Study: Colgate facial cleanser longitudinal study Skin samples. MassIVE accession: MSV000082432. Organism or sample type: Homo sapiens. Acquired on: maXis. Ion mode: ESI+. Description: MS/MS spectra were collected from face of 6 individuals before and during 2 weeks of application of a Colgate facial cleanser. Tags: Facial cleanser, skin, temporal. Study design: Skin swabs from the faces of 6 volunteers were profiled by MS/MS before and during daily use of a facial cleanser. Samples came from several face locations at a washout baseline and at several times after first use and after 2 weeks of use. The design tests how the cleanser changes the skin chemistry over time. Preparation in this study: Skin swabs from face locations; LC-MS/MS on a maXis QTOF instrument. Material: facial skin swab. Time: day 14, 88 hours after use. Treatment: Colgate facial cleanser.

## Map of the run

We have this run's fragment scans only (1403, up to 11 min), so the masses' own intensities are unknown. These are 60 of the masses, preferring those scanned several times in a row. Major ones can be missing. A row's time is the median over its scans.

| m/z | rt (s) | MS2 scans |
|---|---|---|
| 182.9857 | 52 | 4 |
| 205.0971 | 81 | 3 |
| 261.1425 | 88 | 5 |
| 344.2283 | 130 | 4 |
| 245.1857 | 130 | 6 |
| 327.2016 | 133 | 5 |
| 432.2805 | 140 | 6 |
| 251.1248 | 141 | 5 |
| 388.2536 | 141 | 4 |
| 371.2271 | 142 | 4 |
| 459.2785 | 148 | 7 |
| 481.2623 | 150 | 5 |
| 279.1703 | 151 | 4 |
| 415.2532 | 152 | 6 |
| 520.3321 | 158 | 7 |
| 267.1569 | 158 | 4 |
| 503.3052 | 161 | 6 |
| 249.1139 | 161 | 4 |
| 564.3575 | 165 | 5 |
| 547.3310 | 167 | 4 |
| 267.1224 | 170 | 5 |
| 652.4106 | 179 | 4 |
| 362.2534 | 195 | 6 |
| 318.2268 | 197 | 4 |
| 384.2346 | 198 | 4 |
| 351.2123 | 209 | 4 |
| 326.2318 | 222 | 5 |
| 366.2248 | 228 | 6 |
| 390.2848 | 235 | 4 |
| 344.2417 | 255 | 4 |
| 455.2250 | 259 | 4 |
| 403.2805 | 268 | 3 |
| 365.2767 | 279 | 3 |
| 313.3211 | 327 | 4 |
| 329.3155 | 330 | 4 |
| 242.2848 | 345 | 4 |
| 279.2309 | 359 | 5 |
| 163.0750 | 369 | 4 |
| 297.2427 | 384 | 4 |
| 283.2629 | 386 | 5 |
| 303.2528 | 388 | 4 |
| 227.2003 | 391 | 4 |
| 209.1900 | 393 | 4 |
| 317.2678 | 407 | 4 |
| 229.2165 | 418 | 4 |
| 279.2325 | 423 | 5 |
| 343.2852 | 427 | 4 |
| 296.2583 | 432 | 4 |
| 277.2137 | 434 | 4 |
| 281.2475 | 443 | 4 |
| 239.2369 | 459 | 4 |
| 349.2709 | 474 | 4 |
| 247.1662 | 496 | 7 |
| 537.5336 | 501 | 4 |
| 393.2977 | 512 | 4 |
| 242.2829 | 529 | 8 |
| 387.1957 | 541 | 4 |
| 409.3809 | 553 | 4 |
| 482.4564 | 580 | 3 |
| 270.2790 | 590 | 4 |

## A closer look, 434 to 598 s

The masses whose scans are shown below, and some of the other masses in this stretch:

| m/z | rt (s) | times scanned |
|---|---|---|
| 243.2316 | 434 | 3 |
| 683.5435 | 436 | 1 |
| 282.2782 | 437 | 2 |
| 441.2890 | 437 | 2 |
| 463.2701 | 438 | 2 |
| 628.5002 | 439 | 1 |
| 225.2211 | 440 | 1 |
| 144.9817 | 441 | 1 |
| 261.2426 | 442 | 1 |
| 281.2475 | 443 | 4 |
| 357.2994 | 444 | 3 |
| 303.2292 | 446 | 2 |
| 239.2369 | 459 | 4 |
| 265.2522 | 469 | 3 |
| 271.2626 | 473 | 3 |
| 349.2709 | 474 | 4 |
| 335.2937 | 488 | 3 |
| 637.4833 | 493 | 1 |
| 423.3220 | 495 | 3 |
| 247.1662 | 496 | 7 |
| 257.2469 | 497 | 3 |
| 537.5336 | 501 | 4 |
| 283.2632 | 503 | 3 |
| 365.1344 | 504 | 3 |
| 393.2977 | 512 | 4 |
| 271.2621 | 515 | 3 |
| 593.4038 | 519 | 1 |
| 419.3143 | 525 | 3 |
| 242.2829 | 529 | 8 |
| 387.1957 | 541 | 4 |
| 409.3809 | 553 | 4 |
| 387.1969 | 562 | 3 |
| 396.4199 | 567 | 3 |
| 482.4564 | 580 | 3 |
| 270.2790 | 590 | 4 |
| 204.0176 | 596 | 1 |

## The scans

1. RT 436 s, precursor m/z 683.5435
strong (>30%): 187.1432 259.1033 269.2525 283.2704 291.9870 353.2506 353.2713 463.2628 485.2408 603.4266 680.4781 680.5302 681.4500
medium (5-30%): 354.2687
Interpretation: Best ion formula, uncertain: C38H76NaO8+. This ion alone may not settle the call. Much of the strong signal is not assigned to this ion.

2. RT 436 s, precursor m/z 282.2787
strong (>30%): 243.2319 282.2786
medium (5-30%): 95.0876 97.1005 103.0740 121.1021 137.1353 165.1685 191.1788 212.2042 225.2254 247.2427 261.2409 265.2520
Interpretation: Best ion formula, uncertain: C18H36NO+. Much of the strong signal is not assigned to this ion.

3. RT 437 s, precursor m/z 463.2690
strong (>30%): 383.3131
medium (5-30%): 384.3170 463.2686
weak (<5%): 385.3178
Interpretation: [M+Na]+ of C21H44O7S; probably 2-[2-(2-pentadecoxyethoxy)ethoxy]ethyl hydrogen sulfate, CCCCCCCCCCCCCCCOCCOCCOCCOS(=O)(=O)O or a near isomer. Likely class: Organic sulfuric acids and derivatives.
Assigned peaks:
463.2686: C21H44NaO7S+ precursor
383.3131: C21H44NaO4+ (loss of SO3)

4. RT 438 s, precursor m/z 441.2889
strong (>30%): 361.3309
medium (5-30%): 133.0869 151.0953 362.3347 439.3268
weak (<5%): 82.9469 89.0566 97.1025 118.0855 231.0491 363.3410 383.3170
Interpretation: Elutes with scan 3, and the two masses fit one molecule, C21H44O7S, as [M+Na]+ there and [M+H]+ here. The ion is then C21H45O7S+.
Chance of each structure for C21H44O7S [M+H]+:
2-[2-(2-pentadecoxyethoxy)ethoxy]ethyl hydrogen sulfate, CCCCCCCCCCCCCCCOCCOCCOCCOS(=O)(=O)O (27%)
CCCCCCC(CCCC)COCCOCCOCCOCCCS(=O)(=O)O (9%)
not listed (64%)
Assigned peaks:
361.3309: C21H45O4+ (loss of SO3)
151.0953: C6H15O4+
133.0869: C6H13O3+

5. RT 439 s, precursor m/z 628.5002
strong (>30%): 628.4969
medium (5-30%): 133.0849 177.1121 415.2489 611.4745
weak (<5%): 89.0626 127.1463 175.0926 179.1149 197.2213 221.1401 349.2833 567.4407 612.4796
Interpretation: Best ion formula, uncertain: C32H70NO10+.
Chance of each structure for C32H66O10 [M+NH4]+:
CCCCCCCCCCCCCCOCCOCCOCCOCCOCCOCCOCCOCCOCCO (42%)
not listed (58%)
Assigned peaks:
628.4969: C32H70NO10+ precursor
611.4745: C32H67O10+ (loss of NH3)
177.1121: C8H17O4+
133.0849: C6H13O3+

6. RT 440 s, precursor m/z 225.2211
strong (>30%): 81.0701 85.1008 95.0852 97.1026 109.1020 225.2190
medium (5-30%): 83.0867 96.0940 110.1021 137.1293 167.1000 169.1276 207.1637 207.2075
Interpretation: Ion formula C15H29O+; adduct and structure open. This scan alone may not settle the call.
Chance of each structure for C15H30O2 [M+H-H2O]+:
Pentadecanoic acid, CCCCCCCCCCCCCCC(=O)O (18%)
2-hydroxypentadecan-4-one, CCCCCCCCCCCC(=O)CC(C)O (7%)
1-hydroxypentadecan-4-one, CCCCCCCCCCCC(=O)CCCO (5%)
not listed (70%)
Assigned peaks:
225.2190: C15H29O+ precursor
109.1020: C8H13+ (loss of C7H16O)
95.0852: C7H11+ (loss of C8H18O)
85.1008: C6H13+ (loss of C9H16O)
81.0701: C6H9+ (loss of C9H20O)

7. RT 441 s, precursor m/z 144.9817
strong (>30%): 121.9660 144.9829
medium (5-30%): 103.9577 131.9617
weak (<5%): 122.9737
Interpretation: Likely inorganic or metal-containing ion.

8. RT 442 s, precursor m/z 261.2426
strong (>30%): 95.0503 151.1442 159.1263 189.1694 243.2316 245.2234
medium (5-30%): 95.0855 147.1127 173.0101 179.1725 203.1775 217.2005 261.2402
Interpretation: Best ion formula, uncertain: C15H33O3+. This scan alone may not settle the call.

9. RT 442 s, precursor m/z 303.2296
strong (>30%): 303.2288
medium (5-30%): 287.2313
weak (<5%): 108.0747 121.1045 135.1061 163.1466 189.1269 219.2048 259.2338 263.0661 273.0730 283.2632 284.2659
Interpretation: Ion formula C18H32NaO2+; adduct and structure open. This ion alone may not settle the call.

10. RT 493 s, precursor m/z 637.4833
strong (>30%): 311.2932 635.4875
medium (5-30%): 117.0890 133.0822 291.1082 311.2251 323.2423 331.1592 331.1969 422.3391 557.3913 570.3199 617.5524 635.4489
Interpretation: Best ion formula, uncertain: C34H69O10+. This scan alone may not settle the call. Much of the strong signal is not assigned to this ion.

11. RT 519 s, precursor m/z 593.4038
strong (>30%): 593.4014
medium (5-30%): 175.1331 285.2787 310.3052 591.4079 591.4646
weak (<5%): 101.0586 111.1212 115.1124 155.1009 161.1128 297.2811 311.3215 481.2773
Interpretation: Best ion formula, uncertain: C34H57O8+.

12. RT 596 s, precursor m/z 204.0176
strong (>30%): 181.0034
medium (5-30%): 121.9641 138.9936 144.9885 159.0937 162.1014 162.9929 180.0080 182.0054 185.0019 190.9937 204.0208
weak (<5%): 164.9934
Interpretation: Likely iron adduct ion: FeC5H12N2O3+. This scan alone may not settle the call.

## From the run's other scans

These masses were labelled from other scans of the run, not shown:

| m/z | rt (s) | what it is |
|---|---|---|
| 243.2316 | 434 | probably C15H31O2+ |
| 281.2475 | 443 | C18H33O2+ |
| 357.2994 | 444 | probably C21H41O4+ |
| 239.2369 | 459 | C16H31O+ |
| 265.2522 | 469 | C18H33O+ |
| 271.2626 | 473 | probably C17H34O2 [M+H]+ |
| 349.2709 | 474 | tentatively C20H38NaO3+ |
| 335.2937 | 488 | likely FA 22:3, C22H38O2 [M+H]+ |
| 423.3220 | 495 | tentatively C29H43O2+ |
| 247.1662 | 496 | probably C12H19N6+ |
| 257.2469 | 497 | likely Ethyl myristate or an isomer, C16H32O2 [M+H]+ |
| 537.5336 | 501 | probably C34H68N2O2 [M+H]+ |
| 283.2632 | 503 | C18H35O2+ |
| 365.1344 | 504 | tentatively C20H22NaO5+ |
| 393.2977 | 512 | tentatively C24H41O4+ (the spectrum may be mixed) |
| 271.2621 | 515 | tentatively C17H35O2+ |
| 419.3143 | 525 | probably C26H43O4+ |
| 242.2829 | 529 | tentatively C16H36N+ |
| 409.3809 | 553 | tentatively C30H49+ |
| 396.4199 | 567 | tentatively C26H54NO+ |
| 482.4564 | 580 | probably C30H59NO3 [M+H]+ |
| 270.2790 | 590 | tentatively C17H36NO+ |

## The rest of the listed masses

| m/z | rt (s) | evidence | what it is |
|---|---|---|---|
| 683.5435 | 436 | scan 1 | tentatively C38H76NaO8+ (the spectrum may be mixed) |
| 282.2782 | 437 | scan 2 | tentatively C18H36NO+ (the spectrum may be mixed) |
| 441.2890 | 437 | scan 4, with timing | probably [M+H]+ of the molecule that gives 463.2701 (C21H44O7S), usually a lab contaminant |
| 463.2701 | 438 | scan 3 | likely 2-[2-(2-pentadecoxyethoxy)ethoxy]ethyl hydrogen sulfate or an isomer, C21H44O7S [M+Na]+, usually a lab contaminant |
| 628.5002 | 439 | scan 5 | tentatively C32H70NO10+ |
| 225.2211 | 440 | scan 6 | probably C15H29O+ |
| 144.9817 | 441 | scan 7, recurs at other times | probably an inorganic or metal-containing ion (perhaps background, or a peak's tail) |
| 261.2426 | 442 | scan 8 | tentatively C15H33O3+ |
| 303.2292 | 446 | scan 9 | probably C18H32NaO2+ |
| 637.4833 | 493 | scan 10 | tentatively C34H69O10+ (the spectrum may be mixed) |
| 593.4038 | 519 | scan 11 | tentatively C34H57O8+ |
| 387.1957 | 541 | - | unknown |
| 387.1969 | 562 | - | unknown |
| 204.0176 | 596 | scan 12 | probably an iron adduct ion |

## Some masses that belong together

- At 438 s, 2 masses probably come from one molecule, likely 2-[2-(2-pentadecoxyethoxy)ethoxy]ethyl hydrogen sulfate or an isomer (C21H44O7S), usually a lab contaminant: 463.2701 [M+Na]+ and 441.2890 [M+H]+.